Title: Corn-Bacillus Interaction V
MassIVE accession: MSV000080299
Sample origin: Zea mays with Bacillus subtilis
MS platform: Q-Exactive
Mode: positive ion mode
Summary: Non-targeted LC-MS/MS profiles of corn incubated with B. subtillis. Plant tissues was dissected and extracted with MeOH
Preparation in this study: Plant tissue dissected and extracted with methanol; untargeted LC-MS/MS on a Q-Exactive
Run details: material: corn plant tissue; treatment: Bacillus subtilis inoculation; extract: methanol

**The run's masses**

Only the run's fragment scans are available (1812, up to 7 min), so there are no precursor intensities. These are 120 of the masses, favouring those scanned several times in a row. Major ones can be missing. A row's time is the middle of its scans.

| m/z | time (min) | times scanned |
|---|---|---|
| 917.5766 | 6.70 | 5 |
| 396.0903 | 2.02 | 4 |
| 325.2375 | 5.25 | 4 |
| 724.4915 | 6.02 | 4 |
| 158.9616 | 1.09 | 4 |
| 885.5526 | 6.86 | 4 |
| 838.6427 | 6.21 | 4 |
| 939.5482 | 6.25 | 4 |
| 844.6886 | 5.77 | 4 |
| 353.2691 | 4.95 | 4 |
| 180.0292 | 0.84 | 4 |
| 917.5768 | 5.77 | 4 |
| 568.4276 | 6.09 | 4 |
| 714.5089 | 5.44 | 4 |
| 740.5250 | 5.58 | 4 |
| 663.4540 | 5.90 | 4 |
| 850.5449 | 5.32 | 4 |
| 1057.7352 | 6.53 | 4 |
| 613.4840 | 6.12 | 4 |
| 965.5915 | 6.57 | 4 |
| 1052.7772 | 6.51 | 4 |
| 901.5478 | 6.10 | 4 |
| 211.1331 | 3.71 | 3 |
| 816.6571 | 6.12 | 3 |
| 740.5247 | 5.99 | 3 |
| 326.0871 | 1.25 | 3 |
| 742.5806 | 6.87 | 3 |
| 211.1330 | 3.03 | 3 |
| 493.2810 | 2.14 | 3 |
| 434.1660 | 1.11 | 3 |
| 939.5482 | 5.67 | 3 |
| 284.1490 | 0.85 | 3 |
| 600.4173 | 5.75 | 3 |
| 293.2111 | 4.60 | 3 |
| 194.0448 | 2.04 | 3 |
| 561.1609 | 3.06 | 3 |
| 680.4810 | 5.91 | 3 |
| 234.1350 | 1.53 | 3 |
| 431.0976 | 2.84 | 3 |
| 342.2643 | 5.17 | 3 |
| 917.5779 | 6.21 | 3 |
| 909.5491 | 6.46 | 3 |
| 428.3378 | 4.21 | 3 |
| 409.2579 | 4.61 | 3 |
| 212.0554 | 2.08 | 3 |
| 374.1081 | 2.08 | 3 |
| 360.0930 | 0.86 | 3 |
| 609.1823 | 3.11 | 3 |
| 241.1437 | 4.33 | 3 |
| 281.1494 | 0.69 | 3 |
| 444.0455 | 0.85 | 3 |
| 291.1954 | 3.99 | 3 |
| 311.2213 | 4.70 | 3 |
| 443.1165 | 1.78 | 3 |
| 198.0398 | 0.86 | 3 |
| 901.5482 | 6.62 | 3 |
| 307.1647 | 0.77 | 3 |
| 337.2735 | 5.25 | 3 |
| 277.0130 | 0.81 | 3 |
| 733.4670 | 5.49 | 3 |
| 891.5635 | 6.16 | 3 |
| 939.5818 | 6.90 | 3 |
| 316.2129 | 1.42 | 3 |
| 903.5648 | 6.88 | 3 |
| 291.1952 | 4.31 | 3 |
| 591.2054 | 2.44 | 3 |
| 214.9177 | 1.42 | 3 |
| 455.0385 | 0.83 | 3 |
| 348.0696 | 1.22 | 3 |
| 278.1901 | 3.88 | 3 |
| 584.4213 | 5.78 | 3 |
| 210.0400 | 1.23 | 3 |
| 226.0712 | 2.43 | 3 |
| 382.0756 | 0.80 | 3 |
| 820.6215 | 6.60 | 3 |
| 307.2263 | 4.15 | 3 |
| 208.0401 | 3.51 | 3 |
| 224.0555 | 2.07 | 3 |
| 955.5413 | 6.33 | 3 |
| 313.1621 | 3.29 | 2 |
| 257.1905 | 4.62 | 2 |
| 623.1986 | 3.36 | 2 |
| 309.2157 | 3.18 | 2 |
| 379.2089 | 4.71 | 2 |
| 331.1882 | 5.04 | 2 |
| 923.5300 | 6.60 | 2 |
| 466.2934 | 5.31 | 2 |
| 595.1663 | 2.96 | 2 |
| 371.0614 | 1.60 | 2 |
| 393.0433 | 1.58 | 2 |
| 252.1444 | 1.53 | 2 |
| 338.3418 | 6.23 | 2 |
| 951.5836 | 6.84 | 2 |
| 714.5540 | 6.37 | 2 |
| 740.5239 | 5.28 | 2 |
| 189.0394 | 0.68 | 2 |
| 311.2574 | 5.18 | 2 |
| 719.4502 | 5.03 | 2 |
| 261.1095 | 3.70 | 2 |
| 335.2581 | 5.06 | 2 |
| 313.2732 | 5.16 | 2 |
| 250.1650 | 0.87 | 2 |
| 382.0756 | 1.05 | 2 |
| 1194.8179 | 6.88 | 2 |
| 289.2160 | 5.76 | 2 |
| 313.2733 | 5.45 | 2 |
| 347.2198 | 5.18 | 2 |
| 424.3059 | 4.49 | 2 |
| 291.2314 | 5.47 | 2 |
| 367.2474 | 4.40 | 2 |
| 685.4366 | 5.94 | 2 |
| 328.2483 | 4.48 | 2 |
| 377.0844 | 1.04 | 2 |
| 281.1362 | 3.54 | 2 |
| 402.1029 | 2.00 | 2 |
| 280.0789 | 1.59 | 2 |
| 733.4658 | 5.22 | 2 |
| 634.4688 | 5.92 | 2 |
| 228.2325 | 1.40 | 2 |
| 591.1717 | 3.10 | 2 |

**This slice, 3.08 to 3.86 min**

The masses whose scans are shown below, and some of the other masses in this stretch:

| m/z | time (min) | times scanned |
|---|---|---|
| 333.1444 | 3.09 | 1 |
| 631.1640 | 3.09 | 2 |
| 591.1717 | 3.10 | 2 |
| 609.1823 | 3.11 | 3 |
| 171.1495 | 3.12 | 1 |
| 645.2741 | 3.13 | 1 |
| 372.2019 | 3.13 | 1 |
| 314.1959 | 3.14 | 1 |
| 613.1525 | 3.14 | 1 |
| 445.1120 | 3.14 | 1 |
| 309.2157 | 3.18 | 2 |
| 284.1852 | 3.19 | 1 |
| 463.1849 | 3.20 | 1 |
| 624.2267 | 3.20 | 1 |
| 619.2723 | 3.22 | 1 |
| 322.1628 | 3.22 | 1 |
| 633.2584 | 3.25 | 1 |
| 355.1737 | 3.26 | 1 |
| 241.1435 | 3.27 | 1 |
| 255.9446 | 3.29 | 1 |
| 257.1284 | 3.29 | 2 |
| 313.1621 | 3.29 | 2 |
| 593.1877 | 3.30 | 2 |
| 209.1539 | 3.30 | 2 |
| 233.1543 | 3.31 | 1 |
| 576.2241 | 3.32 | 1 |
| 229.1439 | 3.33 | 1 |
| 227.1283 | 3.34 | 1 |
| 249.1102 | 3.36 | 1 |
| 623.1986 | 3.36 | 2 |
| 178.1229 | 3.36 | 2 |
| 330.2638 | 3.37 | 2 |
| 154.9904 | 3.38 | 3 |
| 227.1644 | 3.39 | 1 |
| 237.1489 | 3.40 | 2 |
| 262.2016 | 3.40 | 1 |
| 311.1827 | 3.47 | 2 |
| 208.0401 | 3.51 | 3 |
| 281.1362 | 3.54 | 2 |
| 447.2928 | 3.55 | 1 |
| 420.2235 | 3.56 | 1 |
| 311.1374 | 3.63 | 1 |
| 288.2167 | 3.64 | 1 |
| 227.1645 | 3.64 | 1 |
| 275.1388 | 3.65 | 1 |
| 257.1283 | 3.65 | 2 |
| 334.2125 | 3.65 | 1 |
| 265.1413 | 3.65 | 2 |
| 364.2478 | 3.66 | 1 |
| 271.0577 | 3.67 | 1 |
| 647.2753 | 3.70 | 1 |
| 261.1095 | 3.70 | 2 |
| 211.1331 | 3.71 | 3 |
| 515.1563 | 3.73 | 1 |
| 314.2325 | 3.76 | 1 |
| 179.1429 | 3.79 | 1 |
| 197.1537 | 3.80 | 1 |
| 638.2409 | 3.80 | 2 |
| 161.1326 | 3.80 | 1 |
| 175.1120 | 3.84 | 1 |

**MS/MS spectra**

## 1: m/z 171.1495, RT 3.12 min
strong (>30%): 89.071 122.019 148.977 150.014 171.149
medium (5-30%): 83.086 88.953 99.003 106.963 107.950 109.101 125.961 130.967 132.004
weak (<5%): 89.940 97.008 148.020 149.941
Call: Ion formula probably C9H19N2O+. The call may need more than this one scan. Much of the strong signal is not assigned to this ion.

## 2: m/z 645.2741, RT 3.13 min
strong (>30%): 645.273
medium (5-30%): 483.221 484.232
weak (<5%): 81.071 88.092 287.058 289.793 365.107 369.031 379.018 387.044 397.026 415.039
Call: Precursor loses C6H10O5 to 483.221. Low-mass fragments fit 81.071 C6H9+.

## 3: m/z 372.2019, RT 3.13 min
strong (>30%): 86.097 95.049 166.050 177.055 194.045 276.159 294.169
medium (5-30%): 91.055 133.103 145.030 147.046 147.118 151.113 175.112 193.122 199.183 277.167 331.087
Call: Ion formula probably C18H30NO7+. This scan alone may not settle the call.
Fragment ions:
86.097 C5H12N+
91.055 C7H7+
95.049 C6H7O+
166.050 C8H8NO3+
175.112 C12H15O+
177.055 C10H9O3+
193.122 C12H17O2+
194.045 C9H8NO4+
276.159 C16H22NO3+
277.167 C16H23NO3+•
294.169 C16H24NO4+ (C2H6O3 lost)

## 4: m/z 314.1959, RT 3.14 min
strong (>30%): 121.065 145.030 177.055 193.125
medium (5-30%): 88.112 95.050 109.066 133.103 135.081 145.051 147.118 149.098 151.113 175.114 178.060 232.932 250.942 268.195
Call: Ion formula probably C16H28NO5+. This scan alone may not settle the call. Much of the strong signal is not assigned to this ion.

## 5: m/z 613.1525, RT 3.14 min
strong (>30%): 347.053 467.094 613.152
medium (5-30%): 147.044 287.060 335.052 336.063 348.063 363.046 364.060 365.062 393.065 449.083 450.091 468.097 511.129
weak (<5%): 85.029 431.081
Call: Ion C28H30NaO14+, likely [M+Na]+ of C28H30O14; structure open.
Fragment ions:
85.029 C4H5O2+
147.044 C9H7O2+
287.060 C8H15O11+
335.052 C17H12NaO6+
347.053 C18H12NaO6+
363.046 C18H12NaO7+
364.060 C20H12O7+•
365.062 C18H14NaO7+
449.083 C22H18NaO9+
467.094 C22H20NaO10+
613.152 precursor

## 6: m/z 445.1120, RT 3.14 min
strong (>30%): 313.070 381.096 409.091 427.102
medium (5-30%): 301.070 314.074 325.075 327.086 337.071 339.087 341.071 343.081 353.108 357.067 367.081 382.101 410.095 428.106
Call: Ion C22H21O10+, likely [M+H]+ of C22H20O10; structure open. Likely class: Flavonoids.
Fragment ions:
301.070 C16H13O6+
313.070 C17H13O6+
327.086 C18H15O6+
337.071 C19H13O6+
339.087 C19H15O6+
343.081 C18H15O7+
367.081 C20H15O7+ (C2H6O3 lost)
381.096 C21H17O7+ (CH2O2 + H2O lost)
409.091 C22H17O8+ (2 H2O lost)
427.102 C22H19O9+ (H2O lost)

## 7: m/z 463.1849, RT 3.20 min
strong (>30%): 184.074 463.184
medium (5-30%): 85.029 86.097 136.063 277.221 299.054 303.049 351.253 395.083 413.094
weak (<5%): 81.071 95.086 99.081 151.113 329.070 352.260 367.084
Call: Low-mass fragments fit 99.081 C6H11O+, 95.086 C7H11+, 86.097 C5H12N+, 85.029 C4H5O2+.

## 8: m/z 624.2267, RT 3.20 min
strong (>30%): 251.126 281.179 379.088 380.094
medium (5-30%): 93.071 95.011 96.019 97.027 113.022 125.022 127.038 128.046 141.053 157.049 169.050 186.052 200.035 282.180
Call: Low-mass fragments fit 96.019 C3H2N3O+, 93.071 C7H9+.

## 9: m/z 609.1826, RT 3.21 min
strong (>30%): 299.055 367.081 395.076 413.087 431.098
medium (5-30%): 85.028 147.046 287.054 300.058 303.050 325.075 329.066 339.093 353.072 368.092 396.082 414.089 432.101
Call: Ion C28H33O15+, likely [M+H]+ of C28H32O15; structure open.
Fragment ions:
85.028 C4H5O2+
287.054 C15H11O6+
299.055 C16H11O6+
303.050 C15H11O7+
325.075 C11H17O11+
329.066 C17H13O7+
339.093 C12H19O11+
353.072 C12H17O12+
367.081 C20H15O7+
413.087 C21H17O9+
431.098 C21H19O10+

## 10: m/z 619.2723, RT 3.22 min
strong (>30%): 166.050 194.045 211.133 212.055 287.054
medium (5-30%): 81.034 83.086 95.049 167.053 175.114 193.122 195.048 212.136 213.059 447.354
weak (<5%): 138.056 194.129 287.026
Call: Low-mass fragments fit 95.049 C6H7O+, 83.086 C6H11+, 81.034 C5H5O+.

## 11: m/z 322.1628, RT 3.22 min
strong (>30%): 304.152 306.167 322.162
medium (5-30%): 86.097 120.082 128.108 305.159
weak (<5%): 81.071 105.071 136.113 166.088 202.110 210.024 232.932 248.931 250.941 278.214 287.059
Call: Ion formula probably C15H25NNaO5+.

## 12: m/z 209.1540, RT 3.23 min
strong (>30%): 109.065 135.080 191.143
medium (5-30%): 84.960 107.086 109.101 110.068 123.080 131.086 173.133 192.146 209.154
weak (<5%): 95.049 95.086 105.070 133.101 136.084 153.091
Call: Composition C13H21O2+; not identified further.
Fragment ions:
95.086 C7H11+
107.086 C8H11+
109.065 C7H9O+
109.101 C8H13+
123.080 C8H11O+ (C5H10O lost)
131.086 C10H11+
135.080 C9H11O+ (C4H10O lost)
153.091 C9H13O2+ (C4H8 lost)
173.133 C13H17+ (2 H2O lost)
191.143 C13H19O+ (H2O lost)
209.154 precursor

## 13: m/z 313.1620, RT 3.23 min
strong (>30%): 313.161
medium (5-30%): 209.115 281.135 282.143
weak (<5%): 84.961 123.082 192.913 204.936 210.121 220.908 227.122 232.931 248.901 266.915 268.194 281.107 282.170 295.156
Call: Ion C14H26NaO6+, likely [M+Na]+ of C14H26O6; structure open.
Fragment ions:
209.115 C10H18NaO3+
281.135 C13H22NaO5+ (CH4O lost)
313.161 precursor

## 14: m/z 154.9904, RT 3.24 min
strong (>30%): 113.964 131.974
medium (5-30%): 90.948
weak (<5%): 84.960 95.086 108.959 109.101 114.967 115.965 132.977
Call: Reads as inorganic or metal-containing ion.

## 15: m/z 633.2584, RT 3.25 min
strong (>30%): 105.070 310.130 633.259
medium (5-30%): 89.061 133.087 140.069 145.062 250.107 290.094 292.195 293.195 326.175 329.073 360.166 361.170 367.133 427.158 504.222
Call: Low-mass fragments fit 105.070 C8H9+, 89.061 C4H9O2+. Possible markers: 89.061 (polyethylene glycol unit).

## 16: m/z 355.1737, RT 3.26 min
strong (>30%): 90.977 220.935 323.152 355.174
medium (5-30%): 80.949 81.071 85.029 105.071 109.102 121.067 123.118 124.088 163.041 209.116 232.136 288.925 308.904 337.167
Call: Precursor loses C6H10O4 to 209.116. Low-mass fragments fit 123.118 C9H15+, 109.102 C8H13+, 105.071 C8H9+, 85.029 C4H5O2+, 81.071 C6H9+.

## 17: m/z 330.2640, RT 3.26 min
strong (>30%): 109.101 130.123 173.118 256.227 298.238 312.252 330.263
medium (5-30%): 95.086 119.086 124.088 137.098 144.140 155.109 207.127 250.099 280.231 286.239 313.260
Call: Composition C18H36NO4+; not identified further.
Fragment ions:
95.086 C7H11+
109.101 C8H13+
119.086 C9H11+
130.123 C7H16NO+
173.118 C9H17O3+
256.227 C15H30NO2+ (C3H6O2 lost)
286.239 C16H32NO3+ (C2H4O lost)
298.238 C17H32NO3+ (CH4O lost)
312.252 C18H34NO3+ (H2O lost)
330.263 precursor

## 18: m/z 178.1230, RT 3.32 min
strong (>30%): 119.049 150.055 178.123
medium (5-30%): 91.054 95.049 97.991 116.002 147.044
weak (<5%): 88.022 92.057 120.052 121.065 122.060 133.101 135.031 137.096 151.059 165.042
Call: Composition C11H16NO+; not identified further.
Fragment ions:
91.054 C7H7+ (C4H9NO lost)
95.049 C6H7O+ (C5H9N lost)
119.049 C8H7O+ (C3H9N lost)
122.060 C7H8NO+ (C4H8 lost)
133.101 C10H13+ (CH3NO lost)
178.123 precursor

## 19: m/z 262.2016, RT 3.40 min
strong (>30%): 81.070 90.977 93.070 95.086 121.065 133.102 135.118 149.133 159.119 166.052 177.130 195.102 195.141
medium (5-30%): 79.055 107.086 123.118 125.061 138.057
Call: Composition C13H28NO4+; not identified further.

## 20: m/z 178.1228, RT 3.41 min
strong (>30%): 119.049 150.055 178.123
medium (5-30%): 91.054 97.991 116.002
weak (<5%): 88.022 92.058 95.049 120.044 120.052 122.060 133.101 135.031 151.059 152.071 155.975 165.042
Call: Composition C11H16NO+; not identified further.
Fragment ions:
91.054 C7H7+ (C4H9NO lost)
95.049 C6H7O+ (C5H9N lost)
119.049 C8H7O+ (C3H9N lost)
122.060 C7H8NO+ (C4H8 lost)
178.123 precursor

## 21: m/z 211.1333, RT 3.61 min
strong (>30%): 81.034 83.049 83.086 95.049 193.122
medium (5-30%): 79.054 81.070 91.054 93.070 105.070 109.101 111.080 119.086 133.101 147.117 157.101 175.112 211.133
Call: Composition C12H19O3+; not identified further.
Fragment ions:
79.054 C6H7+
81.034 C5H5O+
81.070 C6H9+
83.049 C5H7O+
83.086 C6H11+
91.054 C7H7+
93.070 C7H9+
95.049 C6H7O+
105.070 C8H9+
109.101 C8H13+
111.080 C7H11O+
119.086 C9H11+ (C3H8O3 lost)
133.101 C10H13+ (C2H6O3 lost)
147.117 C11H15+ (CH2O2 + H2O lost)
157.101 C12H13+ (3 H2O lost)
175.112 C12H15O+ (2 H2O lost)
193.122 C12H17O2+ (H2O lost)
211.133 precursor

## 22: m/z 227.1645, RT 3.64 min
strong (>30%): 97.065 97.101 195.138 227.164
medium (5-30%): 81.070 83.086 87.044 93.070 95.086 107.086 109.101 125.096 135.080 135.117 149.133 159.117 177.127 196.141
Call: Composition C13H23O3+; not identified further. Likely class: Fatty Acyls.
Fragment ions:
81.070 C6H9+
83.086 C6H11+
87.044 C4H7O2+
93.070 C7H9+
95.086 C7H11+
97.065 C6H9O+
97.101 C7H13+
107.086 C8H11+
109.101 C8H13+
125.096 C8H13O+
135.117 C10H15+ (C3H8O3 lost)
149.133 C11H17+ (C2H6O3 lost)
159.117 C12H15+
177.127 C12H17O+
195.138 C12H19O2+ (CH4O lost)
227.164 precursor

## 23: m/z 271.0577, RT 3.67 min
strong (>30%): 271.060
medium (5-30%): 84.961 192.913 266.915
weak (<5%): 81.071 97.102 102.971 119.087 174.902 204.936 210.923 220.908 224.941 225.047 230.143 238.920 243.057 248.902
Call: Reads as inorganic or metal-containing ion.

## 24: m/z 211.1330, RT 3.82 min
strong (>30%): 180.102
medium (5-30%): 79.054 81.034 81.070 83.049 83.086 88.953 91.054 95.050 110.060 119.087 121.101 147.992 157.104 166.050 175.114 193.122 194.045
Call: Ion C12H19O3+, likely [M+H]+ of C12H18O3; structure open. Much of the strong signal is not assigned to this ion.

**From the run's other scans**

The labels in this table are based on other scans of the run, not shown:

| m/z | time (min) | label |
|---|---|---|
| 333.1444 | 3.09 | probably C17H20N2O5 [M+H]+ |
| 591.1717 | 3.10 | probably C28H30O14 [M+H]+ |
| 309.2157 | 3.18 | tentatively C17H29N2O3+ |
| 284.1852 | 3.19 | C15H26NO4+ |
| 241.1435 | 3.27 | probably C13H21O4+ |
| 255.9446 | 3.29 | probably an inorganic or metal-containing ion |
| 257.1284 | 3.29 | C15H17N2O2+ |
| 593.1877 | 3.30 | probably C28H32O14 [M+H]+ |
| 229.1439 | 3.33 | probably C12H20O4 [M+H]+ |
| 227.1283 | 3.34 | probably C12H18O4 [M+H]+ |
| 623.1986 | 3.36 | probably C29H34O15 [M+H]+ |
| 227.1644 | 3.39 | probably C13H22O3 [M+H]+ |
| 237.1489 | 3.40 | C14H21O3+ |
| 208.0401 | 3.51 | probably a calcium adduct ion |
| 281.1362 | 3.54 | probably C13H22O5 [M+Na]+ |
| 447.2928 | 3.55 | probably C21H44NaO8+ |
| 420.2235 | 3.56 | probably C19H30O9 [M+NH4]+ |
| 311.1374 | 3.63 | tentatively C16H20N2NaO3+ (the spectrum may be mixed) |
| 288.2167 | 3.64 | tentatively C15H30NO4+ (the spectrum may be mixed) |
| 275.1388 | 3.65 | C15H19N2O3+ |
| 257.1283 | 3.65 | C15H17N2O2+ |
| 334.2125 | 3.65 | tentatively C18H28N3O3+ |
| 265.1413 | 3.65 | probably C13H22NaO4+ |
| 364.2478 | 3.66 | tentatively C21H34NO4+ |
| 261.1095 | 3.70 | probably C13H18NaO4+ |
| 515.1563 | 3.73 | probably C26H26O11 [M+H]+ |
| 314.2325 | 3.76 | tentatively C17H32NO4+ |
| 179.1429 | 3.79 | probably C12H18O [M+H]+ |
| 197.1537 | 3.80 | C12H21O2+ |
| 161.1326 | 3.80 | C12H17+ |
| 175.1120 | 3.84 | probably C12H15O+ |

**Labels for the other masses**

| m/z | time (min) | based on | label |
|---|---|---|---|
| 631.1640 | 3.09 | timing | probably [M+Na]+ of the molecule that gives 609.1823 (C28H32O15) |
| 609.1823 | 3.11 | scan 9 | probably C28H32O15 [M+H]+ |
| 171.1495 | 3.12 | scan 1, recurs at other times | tentatively C9H19N2O+ (the spectrum may be mixed) (perhaps background, or a peak's tail) |
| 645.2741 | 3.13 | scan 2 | unknown |
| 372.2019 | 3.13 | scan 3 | tentatively C18H30NO7+ |
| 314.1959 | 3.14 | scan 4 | tentatively C16H28NO5+ (the spectrum may be mixed) |
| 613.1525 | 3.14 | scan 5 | probably C28H30O14 [M+Na]+ |
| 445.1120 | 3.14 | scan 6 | probably C22H20O10 [M+H]+ |
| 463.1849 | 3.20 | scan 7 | unknown |
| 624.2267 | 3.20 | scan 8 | unknown |
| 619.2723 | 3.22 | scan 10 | unknown |
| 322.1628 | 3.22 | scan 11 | tentatively C15H25NNaO5+ |
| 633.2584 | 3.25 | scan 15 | unknown |
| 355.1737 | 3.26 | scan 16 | unknown |
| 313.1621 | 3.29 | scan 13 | probably C14H26O6 [M+Na]+ |
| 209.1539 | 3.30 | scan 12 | C13H21O2+ |
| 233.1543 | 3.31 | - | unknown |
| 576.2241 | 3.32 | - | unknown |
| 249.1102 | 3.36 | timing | probably [M+Na]+ of the molecule that gives 227.1283 (C12H18O4) |
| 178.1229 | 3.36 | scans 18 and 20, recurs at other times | C11H16NO+ (perhaps background, or a peak's tail) |
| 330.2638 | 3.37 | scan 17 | C18H36NO4+ |
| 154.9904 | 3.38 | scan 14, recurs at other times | probably an inorganic or metal-containing ion (perhaps background, or a peak's tail) |
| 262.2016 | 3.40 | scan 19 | probably C13H28NO4+ |
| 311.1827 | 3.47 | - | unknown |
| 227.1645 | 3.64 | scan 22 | C13H23O3+ |
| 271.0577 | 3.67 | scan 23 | probably an inorganic or metal-containing ion |
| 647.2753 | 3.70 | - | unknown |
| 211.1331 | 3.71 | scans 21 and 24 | probably C12H18O3 [M+H]+ (the spectrum may be mixed) |
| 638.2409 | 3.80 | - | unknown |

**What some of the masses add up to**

- At 3.11 min, 2 masses probably come from one molecule, C28H32O15: 609.1823 [M+H]+ and 631.1640 [M+Na]+.
- At 3.34 min, 2 masses probably come from one molecule, C12H18O4: 227.1283 [M+H]+ and 249.1102 [M+Na]+.